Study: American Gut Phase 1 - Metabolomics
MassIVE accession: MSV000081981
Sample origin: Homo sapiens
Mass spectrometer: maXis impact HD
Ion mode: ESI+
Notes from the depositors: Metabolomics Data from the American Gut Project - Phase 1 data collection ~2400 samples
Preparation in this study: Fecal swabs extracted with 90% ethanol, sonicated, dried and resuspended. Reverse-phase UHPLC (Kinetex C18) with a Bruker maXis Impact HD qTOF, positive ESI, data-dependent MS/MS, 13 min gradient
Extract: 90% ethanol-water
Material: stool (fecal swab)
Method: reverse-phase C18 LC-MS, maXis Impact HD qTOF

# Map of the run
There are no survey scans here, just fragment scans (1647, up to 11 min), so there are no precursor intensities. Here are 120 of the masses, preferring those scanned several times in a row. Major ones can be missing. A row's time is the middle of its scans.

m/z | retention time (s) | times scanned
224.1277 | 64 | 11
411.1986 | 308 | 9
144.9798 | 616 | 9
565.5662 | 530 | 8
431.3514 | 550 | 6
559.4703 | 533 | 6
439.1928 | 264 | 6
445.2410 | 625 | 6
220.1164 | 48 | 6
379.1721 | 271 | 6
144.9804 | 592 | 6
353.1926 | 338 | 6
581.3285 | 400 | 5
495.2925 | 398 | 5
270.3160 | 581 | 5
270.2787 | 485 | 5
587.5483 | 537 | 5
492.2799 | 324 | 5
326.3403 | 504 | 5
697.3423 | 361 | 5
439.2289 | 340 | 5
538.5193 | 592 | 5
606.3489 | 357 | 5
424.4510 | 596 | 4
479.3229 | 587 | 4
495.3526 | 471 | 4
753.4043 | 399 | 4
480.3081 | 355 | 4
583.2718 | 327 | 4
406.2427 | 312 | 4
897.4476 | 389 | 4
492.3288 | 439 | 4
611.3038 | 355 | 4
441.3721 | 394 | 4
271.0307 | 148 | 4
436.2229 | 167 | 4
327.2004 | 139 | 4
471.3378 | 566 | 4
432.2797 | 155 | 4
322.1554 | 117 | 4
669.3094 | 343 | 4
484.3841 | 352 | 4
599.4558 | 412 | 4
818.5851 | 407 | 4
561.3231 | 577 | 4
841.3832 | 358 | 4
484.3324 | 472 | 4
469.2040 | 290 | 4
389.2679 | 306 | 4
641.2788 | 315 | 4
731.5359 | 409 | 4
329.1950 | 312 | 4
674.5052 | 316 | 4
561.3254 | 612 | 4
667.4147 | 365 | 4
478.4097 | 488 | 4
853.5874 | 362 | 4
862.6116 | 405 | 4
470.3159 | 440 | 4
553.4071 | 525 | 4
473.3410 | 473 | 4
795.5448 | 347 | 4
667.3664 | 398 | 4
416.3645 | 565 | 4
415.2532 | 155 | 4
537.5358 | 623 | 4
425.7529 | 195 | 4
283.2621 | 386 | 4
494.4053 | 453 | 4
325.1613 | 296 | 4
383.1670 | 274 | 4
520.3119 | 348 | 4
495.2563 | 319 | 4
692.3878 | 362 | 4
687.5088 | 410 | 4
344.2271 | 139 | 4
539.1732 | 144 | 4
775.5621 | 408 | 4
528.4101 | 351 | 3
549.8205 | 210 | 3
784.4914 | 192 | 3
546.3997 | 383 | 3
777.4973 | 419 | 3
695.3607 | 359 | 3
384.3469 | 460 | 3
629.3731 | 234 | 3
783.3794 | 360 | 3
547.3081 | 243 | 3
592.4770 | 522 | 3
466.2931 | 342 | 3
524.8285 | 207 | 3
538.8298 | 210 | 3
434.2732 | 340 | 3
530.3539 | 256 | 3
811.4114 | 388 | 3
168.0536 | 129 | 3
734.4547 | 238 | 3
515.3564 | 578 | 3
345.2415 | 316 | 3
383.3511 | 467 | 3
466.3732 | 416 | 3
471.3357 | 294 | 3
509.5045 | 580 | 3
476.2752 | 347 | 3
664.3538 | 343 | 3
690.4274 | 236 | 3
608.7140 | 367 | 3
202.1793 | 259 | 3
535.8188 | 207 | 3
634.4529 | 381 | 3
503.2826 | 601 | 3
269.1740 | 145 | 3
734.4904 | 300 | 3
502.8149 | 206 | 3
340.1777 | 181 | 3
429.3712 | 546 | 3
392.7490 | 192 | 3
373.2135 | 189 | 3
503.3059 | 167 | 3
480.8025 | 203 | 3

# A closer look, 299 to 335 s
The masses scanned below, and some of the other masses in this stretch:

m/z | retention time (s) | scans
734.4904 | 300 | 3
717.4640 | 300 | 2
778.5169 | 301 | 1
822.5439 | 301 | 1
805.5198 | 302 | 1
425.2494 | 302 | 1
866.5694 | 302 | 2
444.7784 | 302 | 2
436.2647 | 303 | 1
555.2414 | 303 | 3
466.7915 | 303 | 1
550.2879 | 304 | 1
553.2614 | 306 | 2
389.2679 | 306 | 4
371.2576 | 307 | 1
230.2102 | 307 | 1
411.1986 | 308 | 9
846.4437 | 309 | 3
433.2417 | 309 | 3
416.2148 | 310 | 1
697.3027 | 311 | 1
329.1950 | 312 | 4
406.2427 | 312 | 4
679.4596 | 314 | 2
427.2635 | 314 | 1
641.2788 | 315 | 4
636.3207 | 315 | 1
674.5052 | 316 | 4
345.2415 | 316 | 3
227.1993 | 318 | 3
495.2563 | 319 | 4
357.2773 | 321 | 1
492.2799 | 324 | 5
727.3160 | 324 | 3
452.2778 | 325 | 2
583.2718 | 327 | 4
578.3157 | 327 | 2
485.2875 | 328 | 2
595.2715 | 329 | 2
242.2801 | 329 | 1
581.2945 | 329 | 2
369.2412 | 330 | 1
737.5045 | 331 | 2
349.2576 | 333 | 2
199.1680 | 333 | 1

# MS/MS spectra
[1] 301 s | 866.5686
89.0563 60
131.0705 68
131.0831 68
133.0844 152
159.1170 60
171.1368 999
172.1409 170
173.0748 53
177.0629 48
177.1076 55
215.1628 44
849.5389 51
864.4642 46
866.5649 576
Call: Tentatively CCCCCCCC(=O)OCCOCCOCCOCCOCCOCCOCCOCCOCCOCCOCCOCCOCCOCCOCCOCCO (C40H80O18, [M+NH4]+). Class: Fatty Acyls. This scan alone may not settle the call.
Structure candidates for C40H80O18 [M+NH4]+, most likely first:
- CCCCCCCC(=O)OCCOCCOCCOCCOCCOCCOCCOCCOCCOCCOCCOCCOCCOCCOCCOCCO (68%)
- not listed (32%)

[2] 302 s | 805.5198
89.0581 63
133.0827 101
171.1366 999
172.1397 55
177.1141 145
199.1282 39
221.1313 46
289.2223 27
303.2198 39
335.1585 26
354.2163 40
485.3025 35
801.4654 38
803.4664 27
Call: Best ion formula, uncertain: C38H77O17+. This scan alone may not settle the call.
Structure candidates for C38H76O17 [M+H]+, most likely first:
- CCCCC(CC)C(=O)OCCOCCOCCOCCOCCOCCOCCOCCOCCOCCOCCOCCOCCOCCOCCO (9%)
- CCCCCCCC(=O)OCCOCCOCCOCCOCCOCCOCCOCCOCCOCCOCCOCCOCCOCCOCCO (6%)
- not listed (85%)

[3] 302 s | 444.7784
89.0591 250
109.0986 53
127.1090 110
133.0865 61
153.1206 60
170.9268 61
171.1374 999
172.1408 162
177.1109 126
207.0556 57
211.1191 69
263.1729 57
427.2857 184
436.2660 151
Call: Low-mass fragments fit 133.0865 C6H13O3+, 89.0591 C4H9O2+. Commonly read as 89.0591 (polyethylene glycol unit), though other structures fit.

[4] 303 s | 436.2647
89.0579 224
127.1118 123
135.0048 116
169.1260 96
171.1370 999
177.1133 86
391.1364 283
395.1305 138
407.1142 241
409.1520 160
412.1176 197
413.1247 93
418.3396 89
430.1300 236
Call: Low-mass fragments fit 127.1118 C8H15O+.

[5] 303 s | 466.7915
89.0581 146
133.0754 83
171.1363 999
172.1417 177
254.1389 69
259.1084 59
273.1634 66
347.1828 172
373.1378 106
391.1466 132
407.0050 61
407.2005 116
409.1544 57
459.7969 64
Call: Low-mass fragments fit 133.0754 C8H9N2+.

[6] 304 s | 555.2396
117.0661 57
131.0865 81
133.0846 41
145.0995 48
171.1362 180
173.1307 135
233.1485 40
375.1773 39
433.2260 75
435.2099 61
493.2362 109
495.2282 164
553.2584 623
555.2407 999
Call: Best ion formula, uncertain: C25H40NaO12+. This ion alone may not settle the call.

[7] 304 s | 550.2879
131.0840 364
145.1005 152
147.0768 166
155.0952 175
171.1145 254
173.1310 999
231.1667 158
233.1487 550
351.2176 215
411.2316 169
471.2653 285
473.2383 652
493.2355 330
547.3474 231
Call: Best ion formula, uncertain: C25H44NO12+. This scan alone may not settle the call.

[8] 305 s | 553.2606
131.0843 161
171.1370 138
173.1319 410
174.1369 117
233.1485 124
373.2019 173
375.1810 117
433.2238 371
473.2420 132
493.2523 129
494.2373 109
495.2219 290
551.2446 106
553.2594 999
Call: Ion formula C26H42NaO11+; adduct and structure open. This scan alone may not settle the call.

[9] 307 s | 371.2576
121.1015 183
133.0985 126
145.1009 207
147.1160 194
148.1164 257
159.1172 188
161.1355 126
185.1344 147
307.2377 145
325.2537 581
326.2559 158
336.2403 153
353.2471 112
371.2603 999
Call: Neutral losses: H2O to 353.2471. Low-mass fragments fit 159.1172 C12H15+, 147.1160 C11H15+, 145.1009 C11H13+, 121.1015 C9H13+.

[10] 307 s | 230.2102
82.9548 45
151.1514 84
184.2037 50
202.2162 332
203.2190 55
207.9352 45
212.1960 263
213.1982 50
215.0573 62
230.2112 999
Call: Neutral losses: CH2O2 to 184.2037. Ion formula C13H28NO2+; adduct and structure open. This scan alone may not settle the call.

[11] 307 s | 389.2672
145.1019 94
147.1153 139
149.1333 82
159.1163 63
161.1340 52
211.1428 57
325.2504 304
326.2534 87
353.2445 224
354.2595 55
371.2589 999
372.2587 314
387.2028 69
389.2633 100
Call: Neutral losses: 2 H2O to 353.2445, CH2O2 + H2O to 325.2504. Ion formula C24H37O4+; adduct and structure open. This scan alone may not settle the call.
Structure candidates for C24H36O4 [M+H]+, most likely first:
- 3,12-Diketocholanic acid, CC(CCC(=O)O)C1CCC2C3CCC4CC(=O)CCC4(C)C3CC(=O)C12C (9%)
- 7,12-Dioxo-5beta-cholan-24-oic acid, CC(CCC(=O)O)C1CCC2C3C(=O)CC4CCCCC4(C)C3CC(=O)C12C (3%)
- not listed (88%)

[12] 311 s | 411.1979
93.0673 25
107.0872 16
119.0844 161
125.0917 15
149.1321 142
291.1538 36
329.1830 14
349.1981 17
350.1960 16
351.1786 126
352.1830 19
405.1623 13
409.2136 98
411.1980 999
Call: Assigned ions: 149.1321 C11H17+, 119.0844 C9H11+. Ion C19H32NaO8+, likely [M+Na]+ of C19H32O8; structure open.

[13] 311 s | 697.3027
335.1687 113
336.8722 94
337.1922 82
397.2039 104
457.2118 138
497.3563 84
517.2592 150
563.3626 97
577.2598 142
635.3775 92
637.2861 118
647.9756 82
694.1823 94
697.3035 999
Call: Best ion formula, uncertain: C32H50NaO15+. This scan alone may not settle the call.

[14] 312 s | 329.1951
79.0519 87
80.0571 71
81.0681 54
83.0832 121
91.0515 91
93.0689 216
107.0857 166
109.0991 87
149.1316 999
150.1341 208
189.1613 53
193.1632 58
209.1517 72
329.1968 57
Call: Neutral losses: C6H12O6 to 149.1316. Ion C17H29O6+, likely [M+H]+ of C17H28O6; structure open. This scan alone may not settle the call.

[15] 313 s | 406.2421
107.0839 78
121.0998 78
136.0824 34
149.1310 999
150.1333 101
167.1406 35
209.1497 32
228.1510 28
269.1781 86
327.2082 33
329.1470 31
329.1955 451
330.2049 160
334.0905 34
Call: Appears at about the same time as scan 12, and together they fit one molecule, C19H32O8, as [M+Na]+ there and [M+NH4]+ here. The ion is then C19H36NO8+.

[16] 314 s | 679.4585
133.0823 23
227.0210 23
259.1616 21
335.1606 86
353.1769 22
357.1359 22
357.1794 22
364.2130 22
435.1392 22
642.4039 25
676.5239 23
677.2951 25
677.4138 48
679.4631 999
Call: Best ion formula, uncertain: C33H68NaO12+. This ion alone may not settle the call.

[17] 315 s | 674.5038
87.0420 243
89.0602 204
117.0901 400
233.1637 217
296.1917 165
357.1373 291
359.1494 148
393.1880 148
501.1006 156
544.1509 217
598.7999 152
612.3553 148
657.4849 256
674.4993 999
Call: Best ion formula, uncertain: C33H72NO12+. This scan alone may not settle the call.

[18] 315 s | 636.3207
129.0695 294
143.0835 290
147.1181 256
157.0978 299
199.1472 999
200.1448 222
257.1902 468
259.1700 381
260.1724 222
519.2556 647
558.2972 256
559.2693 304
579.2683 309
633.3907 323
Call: Best ion formula, uncertain: C29H50NO14+. This ion alone may not settle the call.

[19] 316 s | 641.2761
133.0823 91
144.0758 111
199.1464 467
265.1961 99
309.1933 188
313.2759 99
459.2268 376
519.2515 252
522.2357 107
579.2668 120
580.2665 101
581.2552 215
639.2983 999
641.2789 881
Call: Neutral losses: C2H4O2 to 581.2552. Best ion formula, uncertain: C29H46NaO14+. This scan alone may not settle the call.

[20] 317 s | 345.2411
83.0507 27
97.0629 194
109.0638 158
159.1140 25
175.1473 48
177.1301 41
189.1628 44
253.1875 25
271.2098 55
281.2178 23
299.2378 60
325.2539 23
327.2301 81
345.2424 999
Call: Neutral losses: H2O to 327.2301. Assigned ions: 327.2301 C22H31O2+, 299.2378 C21H31O+, 189.1628 C14H21+, 175.1473 C13H19+, 109.0638 C7H9O+. Ion C22H33O3+, likely [M+H]+ of C22H32O3; structure open.

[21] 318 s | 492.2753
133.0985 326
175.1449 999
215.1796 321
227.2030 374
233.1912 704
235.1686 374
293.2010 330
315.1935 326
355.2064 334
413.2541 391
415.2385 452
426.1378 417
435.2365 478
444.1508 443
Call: Best ion formula, uncertain: C27H42NO5S+. This scan alone may not settle the call. Much of the strong signal is not assigned to this ion.

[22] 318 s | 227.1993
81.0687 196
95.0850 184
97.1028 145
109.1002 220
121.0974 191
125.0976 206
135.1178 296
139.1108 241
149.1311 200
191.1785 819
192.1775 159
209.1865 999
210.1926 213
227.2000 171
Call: Neutral losses: 2 H2O to 191.1785. Ion formula C14H27O2+; adduct and structure open. This scan alone may not settle the call.

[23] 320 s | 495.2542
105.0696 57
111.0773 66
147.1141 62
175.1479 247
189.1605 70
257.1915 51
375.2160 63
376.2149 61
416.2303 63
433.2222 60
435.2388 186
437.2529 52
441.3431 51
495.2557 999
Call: Best ion formula, uncertain: C24H40NaO9+. This scan alone may not settle the call.

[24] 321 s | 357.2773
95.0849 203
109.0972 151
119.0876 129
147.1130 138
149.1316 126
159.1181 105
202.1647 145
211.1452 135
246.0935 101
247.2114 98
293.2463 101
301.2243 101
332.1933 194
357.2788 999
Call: Ion formula C24H37O2+; adduct and structure open. This scan alone may not settle the call.

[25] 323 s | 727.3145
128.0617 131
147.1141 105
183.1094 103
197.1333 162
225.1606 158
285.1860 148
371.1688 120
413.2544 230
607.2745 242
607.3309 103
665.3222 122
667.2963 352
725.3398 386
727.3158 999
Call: Best ion formula, uncertain: C33H52NaO16+. This scan alone may not settle the call.

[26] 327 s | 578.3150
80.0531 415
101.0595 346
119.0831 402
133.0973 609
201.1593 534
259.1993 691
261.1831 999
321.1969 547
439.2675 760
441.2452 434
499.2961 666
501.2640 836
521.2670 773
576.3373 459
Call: Best ion formula, uncertain: C27H48NO12+. This scan alone may not settle the call.

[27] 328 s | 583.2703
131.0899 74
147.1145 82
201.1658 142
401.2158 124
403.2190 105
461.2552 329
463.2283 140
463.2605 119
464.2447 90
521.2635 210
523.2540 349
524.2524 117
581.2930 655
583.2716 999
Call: Best ion formula, uncertain: C27H44NaO12+. This scan alone may not settle the call.

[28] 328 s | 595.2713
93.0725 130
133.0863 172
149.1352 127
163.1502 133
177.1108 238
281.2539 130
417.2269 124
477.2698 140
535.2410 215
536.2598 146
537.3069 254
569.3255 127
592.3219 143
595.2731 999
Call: Best ion formula, uncertain: C28H44NaO12+. This scan alone may not settle the call.

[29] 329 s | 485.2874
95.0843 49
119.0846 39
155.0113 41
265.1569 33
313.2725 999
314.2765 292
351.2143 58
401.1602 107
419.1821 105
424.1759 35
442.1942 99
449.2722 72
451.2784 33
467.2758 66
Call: Assigned product ions: 467.2758 C22H44O8P+, 313.2725 C19H37O3+. Likely the lipid LPG 16:0 (C22H45O9P, [M+H]+).

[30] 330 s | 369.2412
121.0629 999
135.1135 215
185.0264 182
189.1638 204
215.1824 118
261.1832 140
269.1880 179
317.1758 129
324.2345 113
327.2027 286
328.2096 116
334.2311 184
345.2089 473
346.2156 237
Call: Best ion formula, uncertain: C24H33O3+. This scan alone may not settle the call. Much of the strong signal is not assigned to this ion.

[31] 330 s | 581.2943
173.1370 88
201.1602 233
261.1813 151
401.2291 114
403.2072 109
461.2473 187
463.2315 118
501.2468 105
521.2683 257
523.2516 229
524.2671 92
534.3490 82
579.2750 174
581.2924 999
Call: Neutral losses: C6H12O6 to 401.2291. Best ion formula, uncertain: C28H46NaO11+. This scan alone may not settle the call.

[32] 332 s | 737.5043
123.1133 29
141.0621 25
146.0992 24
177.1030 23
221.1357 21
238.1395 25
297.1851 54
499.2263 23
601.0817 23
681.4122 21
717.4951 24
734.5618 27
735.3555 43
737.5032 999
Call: Ion formula C36H74NaO13+; adduct and structure open. This ion alone may not settle the call.

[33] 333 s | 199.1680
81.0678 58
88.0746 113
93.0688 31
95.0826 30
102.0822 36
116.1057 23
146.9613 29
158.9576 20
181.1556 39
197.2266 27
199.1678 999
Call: Ion formula C12H23O2+; adduct and structure open. This scan alone may not settle the call.

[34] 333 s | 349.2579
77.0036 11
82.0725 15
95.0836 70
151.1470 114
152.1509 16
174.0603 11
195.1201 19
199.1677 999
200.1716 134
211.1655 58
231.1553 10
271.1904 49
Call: Fragment formulas: 271.1904 C15H27O4+, 199.1677 C12H23O2+, 151.1470 C11H19+. Likely 2-[2-[2-(2-hydroxyethoxy)ethoxy]ethoxy]ethyl decanoate, CCCCCCCCCC(=O)OCCOCCOCCOCCO (C18H36O6, [M+H]+). Class: Fatty Acyls.
Structure candidates for C18H36O6 [M+H]+, most likely first:
- 2-[2-[2-(2-hydroxyethoxy)ethoxy]ethoxy]ethyl decanoate, CCCCCCCCCC(=O)OCCOCCOCCOCCO (71%)
- not listed (29%)

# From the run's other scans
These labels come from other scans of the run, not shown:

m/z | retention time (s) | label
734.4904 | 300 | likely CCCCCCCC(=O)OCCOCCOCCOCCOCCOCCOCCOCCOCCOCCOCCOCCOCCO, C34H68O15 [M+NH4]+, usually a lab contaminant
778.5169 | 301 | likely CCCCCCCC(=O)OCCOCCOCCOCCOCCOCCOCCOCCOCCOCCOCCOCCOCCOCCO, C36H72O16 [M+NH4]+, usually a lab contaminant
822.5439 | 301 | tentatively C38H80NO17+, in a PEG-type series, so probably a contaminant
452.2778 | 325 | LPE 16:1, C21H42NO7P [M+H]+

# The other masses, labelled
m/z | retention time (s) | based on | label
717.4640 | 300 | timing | probably [M+H]+ of the molecule that gives 734.4904 (C34H68O15), usually a lab contaminant
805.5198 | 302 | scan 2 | tentatively C38H77O17+
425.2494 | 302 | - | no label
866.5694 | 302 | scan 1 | tentatively CCCCCCCC(=O)OCCOCCOCCOCCOCCOCCOCCOCCOCCOCCOCCOCCOCCOCCOCCOCCO, C40H80O18 [M+NH4]+, usually a lab contaminant
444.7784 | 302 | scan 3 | no label
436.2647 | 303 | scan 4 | no label
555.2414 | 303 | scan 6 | tentatively C25H40NaO12+
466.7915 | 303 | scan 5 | no label
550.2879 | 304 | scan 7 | tentatively C25H44NO12+
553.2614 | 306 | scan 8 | probably C26H42NaO11+
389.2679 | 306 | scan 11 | probably C24H37O4+
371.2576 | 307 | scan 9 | no label
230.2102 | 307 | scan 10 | probably C13H28NO2+
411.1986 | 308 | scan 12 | probably C19H32O8 [M+Na]+
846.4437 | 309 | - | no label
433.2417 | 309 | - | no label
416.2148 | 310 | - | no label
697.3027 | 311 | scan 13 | tentatively C32H50NaO15+
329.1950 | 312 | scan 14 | probably C17H28O6 [M+H]+
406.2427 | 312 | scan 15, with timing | probably [M+NH4]+ of the molecule that gives 411.1986 (C19H32O8)
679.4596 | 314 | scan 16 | tentatively C33H68NaO12+
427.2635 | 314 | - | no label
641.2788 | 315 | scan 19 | tentatively C29H46NaO14+
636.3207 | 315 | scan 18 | tentatively C29H50NO14+
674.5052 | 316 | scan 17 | tentatively C33H72NO12+
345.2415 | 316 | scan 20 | probably C22H32O3 [M+H]+
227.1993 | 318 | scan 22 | probably C14H27O2+
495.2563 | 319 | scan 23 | tentatively C24H40NaO9+
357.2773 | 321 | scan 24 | probably C24H37O2+
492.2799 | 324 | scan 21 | tentatively C27H42NO5S+ (the spectrum may be mixed)
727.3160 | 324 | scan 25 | tentatively C33H52NaO16+
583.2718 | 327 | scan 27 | tentatively C27H44NaO12+
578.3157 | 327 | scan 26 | tentatively C27H48NO12+
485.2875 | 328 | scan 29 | likely LPG 16:0, C22H45O9P [M+H]+
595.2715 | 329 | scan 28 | tentatively C28H44NaO12+
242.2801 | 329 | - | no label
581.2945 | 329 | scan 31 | tentatively C28H46NaO11+
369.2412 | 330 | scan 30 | tentatively C24H33O3+ (the spectrum may be mixed)
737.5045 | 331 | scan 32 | probably C36H74NaO13+
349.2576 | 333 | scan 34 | likely 2-[2-[2-(2-hydroxyethoxy)ethoxy]ethoxy]ethyl decanoate, C18H36O6 [M+H]+, usually a lab contaminant
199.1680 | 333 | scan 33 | probably C12H23O2+

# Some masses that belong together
- At 300 s, 2 masses probably come from one molecule, likely CCCCCCCC(=O)OCCOCCOCCOCCOCCOCCOCCOCCOCCOCCOCCOCCOCCO (C34H68O15), usually a lab contaminant: 734.4904 [M+NH4]+ and 717.4640 [M+H]+.
- At 308 s, 2 masses probably come from one molecule, C19H32O8: 411.1986 [M+Na]+ and 406.2427 [M+NH4]+.